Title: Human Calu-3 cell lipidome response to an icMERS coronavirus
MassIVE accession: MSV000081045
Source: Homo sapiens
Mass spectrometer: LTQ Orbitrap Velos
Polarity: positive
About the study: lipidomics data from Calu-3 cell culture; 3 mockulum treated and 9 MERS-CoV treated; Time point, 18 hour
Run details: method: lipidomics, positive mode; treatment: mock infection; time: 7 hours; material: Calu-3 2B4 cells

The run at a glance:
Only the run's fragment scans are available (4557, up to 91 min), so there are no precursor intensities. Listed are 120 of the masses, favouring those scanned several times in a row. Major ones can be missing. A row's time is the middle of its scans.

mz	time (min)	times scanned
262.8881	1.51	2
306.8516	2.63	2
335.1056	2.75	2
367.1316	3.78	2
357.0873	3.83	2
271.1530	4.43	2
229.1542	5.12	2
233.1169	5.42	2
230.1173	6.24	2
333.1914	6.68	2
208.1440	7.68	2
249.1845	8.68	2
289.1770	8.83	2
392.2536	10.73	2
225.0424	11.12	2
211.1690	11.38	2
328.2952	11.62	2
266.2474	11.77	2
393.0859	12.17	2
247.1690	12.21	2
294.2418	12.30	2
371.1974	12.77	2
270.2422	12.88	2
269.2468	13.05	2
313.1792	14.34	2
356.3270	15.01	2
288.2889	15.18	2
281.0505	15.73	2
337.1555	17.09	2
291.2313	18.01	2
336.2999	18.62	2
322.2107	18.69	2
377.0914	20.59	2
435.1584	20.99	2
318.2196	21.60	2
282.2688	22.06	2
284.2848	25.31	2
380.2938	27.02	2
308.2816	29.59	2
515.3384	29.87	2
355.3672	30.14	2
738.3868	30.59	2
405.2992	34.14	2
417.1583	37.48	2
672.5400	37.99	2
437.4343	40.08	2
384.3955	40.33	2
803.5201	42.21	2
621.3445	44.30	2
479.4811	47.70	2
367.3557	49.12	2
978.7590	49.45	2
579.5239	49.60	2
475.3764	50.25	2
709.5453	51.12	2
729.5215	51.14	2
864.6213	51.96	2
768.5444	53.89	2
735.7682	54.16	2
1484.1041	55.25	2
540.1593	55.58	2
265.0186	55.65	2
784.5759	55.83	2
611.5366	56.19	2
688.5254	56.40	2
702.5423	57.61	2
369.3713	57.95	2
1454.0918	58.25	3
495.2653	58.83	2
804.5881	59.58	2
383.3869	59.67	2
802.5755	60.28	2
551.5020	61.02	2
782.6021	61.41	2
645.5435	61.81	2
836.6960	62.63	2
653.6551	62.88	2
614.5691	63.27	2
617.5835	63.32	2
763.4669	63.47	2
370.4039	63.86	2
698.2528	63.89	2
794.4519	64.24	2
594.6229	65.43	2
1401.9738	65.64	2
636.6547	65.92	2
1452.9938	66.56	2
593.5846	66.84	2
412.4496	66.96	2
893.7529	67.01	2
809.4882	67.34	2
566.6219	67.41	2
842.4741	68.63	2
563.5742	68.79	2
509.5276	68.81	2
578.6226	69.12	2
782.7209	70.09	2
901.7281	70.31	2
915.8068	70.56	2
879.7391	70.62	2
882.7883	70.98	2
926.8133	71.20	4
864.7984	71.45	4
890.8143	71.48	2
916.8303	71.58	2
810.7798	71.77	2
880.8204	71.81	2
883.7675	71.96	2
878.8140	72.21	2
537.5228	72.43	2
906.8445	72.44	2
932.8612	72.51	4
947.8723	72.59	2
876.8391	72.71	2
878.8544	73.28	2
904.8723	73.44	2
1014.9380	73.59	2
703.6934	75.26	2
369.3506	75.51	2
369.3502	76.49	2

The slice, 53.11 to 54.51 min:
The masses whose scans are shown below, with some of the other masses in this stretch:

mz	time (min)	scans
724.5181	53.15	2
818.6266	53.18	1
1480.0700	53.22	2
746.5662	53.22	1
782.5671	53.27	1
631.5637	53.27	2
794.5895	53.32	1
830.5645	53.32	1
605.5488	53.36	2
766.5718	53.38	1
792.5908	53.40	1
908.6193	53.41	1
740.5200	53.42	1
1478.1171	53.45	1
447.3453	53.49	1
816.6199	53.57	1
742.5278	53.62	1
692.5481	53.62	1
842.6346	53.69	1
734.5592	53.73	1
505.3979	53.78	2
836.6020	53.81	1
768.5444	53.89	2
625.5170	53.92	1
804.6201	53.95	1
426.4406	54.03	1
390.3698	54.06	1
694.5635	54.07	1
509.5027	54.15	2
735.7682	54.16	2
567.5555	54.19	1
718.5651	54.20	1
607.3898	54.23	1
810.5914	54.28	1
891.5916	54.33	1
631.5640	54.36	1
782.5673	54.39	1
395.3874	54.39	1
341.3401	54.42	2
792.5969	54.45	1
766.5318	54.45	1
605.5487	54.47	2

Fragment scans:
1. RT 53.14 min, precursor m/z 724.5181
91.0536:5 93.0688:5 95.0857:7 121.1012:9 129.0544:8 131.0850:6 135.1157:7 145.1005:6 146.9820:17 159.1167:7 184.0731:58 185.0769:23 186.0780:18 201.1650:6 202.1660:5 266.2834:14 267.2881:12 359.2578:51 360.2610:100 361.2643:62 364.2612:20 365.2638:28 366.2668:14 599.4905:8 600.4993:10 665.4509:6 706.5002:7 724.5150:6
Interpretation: Ion formula probably C41H73NO7P+. The selected precursor is its M+2 isotope peak. (p = 0.70)

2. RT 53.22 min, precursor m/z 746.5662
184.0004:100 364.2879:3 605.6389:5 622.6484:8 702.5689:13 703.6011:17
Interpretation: Ion formula probably C41H81NO8P+. A better scan would help confirm this. (p = 0.68).
Peaks:
184.0004: C3H7NO6P+

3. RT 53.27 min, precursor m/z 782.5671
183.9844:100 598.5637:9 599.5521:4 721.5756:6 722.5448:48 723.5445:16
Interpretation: Ion formula probably C44H81NO8P+. A better scan would help confirm this. Much of the strong signal is not assigned to this ion.

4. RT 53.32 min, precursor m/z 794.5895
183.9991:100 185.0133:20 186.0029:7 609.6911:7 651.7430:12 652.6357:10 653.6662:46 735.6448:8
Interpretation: Ion formula probably C42H85NO10P+.
Peaks:
183.9991: C7H4O6+•

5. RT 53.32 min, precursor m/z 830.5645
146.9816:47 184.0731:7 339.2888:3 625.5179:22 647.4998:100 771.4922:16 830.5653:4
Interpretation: C46H82NNaO8P+; most likely C46H82NO8P as [M+Na]+. No structure assigned. (p = 0.78). Class: Glycerophospholipids.
Peaks:
830.5653: C46H82NNaO8P+ precursor
771.4922: C43H73NaO8P+ (C3H9N lost)
146.9816: C2H5NaO4P+

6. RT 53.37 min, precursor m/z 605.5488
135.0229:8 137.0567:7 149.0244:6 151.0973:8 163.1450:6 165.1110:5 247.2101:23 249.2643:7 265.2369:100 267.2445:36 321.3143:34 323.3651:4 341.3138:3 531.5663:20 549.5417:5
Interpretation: Ion formula probably C39H73O4+. Much of the strong signal is not assigned to this ion.

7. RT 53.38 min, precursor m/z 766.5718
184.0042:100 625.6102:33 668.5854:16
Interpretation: Ion formula probably C44H81NO7P+. A better scan would help confirm this.

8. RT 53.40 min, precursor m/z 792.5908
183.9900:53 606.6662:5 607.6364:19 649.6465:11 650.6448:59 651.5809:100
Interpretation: Ion formula probably C46H83NO7P+. A better scan would help confirm this. Much of the strong signal is not assigned to this ion.

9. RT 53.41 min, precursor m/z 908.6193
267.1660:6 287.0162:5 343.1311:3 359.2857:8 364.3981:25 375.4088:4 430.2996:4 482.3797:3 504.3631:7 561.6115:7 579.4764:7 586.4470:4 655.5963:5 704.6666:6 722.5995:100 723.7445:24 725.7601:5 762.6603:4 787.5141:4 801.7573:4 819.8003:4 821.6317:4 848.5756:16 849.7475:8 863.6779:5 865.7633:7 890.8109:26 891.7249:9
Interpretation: C47H91NO13P+; most likely C47H87O13P as [M+NH4]+. No structure assigned. A better scan would help confirm this. (p = 0.75).
Peaks:
848.5756: C45H85O12P+•
722.5995: C44H83O5P+•
287.0162: C7H12O10P+

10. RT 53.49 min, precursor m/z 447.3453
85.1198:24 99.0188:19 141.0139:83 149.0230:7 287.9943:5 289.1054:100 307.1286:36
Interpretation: Ion formula probably C28H47O4+. A better scan would help confirm this. Much of the strong signal is not assigned to this ion.

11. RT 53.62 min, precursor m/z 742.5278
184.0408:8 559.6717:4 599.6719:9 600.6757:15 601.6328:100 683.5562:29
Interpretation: Ion formula probably C41H75NO8P+. The selected precursor is its M+2 isotope peak.

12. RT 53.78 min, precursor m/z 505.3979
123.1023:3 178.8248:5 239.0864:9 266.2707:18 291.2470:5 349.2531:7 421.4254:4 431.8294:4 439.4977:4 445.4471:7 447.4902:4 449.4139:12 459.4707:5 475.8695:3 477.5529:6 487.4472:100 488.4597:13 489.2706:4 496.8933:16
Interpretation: Ion formula probably C30H53N2O4+. A better scan would help confirm this. Much of the strong signal is not assigned to this ion.

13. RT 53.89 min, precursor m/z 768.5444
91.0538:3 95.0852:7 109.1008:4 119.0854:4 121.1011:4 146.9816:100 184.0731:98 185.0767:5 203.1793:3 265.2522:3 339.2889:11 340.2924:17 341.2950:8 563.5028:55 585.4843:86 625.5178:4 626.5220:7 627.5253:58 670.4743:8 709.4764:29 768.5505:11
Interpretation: Mass differences fit C2H8NO4P to 627.5253. Fragments with one fitting formula: 95.0852 C7H11+.

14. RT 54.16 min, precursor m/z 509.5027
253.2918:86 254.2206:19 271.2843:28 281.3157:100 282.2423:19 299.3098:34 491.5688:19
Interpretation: Ion formula C32H65N2O2+; adduct and structure open. A better scan would help confirm this. Much of the strong signal is not assigned to this ion.

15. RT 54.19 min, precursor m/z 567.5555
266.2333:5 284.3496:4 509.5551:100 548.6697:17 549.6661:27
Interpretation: Likely inorganic or metal-containing ion. (p = 0.65)

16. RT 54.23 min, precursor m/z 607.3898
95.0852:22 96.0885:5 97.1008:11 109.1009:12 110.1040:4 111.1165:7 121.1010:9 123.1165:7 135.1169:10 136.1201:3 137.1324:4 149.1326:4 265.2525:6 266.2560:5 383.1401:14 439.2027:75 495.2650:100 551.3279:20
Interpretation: C38H56O4P+; most likely C38H55O4P as [M+H]+. No structure assigned. (p = 0.80).
Peaks:
551.3279: C34H48O4P+ (C4H8 lost)
495.2650: C30H40O4P+ (C8H16 lost)
439.2027: C26H32O4P+ (C12H24 lost)
383.1401: C22H24O4P+
265.2525: C18H33O+
135.1169: C10H15+
123.1165: C9H15+
121.1010: C9H13+
111.1165: C8H15+
109.1009: C8H13+
97.1008: C7H13+
95.0852: C7H11+
Possible structures for C38H55O4P [M+H]+ (probability):
CC(C)(C)c1ccc(OP(=O)(Oc2ccc(C(C)(C)C)cc2C(C)(C)C)Oc2ccc(C(C)(C)C)cc2C(C)(C)C)cc1 (in silico): 15%
(2-tert-butylphenyl) bis(2,4-ditert-butylphenyl) phosphate, CC(C)(C)c1ccc(OP(=O)(Oc2ccccc2C(C)(C)C)Oc2ccc(C(C)(C)C)cc2C(C)(C)C)c(C(C)(C)C)c1: 6%
something else: 79%

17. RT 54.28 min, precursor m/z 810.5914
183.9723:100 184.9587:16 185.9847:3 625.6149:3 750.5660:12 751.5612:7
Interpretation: Ion formula probably C46H83NO8P+. The selected precursor is its M+2 isotope peak.

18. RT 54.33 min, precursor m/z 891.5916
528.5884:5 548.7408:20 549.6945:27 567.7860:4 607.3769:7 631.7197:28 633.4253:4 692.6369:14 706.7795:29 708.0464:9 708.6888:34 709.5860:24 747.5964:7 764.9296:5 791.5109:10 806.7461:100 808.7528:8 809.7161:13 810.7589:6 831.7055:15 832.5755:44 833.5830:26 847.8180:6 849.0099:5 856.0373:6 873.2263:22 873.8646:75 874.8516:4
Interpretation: Ion formula probably C47H88O13P+. This ion alone may not settle the call. Much of the strong signal is not assigned to this ion.

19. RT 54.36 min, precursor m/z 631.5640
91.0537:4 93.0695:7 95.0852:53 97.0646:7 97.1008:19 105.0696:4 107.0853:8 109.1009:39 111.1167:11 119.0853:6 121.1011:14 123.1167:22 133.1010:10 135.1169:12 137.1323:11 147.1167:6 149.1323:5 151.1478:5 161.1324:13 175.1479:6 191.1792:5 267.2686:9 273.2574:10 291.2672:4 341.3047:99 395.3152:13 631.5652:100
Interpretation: C41H75O4+; most likely C41H76O5 as [M+H-H2O]+. No structure assigned. (p = 0.91). Class: Glycerolipids.
Peaks:
631.5652: C41H75O4+ precursor
395.3152: C24H43O4+
341.3047: C21H41O3+
273.2574: C20H33+
267.2686: C18H35O+
191.1792: C14H23+
175.1479: C13H19+
161.1324: C12H17+
151.1478: C11H19+
149.1323: C11H17+
147.1167: C11H15+
137.1323: C10H17+
135.1169: C10H15+
133.1010: C10H13+
123.1167: C9H15+
121.1011: C9H13+
119.0853: C9H11+
111.1167: C8H15+
109.1009: C8H13+
107.0853: C8H11+
97.1008: C7H13+
97.0646: C6H9O+
95.0852: C7H11+
93.0695: C7H9+
91.0537: C7H7+

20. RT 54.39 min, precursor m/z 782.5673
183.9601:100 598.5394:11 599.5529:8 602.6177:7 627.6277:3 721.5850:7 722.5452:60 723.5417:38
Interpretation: Ion formula probably C44H81NO8P+. Much of the strong signal is not assigned to this ion.

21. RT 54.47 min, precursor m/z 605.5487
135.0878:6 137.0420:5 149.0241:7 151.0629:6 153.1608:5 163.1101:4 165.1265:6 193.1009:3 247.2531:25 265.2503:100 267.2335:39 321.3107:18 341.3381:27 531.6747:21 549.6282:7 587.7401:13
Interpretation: Ion formula probably C39H73O4+.

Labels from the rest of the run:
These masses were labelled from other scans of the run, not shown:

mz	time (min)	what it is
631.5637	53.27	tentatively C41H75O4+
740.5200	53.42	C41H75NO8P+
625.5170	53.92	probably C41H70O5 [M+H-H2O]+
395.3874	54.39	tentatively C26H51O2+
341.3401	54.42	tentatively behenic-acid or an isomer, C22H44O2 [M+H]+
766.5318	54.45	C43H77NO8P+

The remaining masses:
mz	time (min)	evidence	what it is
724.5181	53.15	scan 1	perhaps an isotope peak of C41H73NO7P+
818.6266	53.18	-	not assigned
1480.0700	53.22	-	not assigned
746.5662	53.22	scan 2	tentatively C41H81NO8P+
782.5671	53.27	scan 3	tentatively C44H81NO8P+ (the spectrum may be mixed)
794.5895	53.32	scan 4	tentatively C42H85NO10P+
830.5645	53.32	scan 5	probably C46H82NO8P [M+Na]+
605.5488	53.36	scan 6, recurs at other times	tentatively C39H73O4+ (the spectrum may be mixed) (perhaps background, or a peak's tail)
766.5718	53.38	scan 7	tentatively C44H81NO7P+
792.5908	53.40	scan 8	tentatively C46H83NO7P+ (the spectrum may be mixed)
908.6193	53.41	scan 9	probably C47H87O13P [M+NH4]+
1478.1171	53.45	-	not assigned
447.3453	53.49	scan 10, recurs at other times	tentatively C28H47O4+ (the spectrum may be mixed) (perhaps background, or a peak's tail)
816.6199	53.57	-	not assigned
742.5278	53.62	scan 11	perhaps an isotope peak of C41H75NO8P+
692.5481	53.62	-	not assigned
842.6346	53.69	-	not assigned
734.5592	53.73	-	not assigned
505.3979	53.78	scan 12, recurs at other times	tentatively C30H53N2O4+ (the spectrum may be mixed) (perhaps background, or a peak's tail)
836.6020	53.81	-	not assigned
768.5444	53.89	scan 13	not assigned
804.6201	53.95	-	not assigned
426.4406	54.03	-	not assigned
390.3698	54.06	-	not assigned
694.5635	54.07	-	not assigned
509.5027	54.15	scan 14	probably C32H65N2O2+ (the spectrum may be mixed)
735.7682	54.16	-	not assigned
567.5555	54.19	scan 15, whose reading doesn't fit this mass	not assigned
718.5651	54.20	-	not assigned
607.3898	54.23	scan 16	probably C38H55O4P [M+H]+
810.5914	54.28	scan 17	perhaps an isotope peak of C46H83NO8P+
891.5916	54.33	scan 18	tentatively C47H88O13P+ (the spectrum may be mixed)
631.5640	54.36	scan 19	probably C41H76O5 [M+H-H2O]+
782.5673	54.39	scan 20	tentatively C44H81NO8P+ (the spectrum may be mixed)
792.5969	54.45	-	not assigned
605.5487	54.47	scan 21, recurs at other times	tentatively C39H73O4+ (perhaps background, or a peak's tail)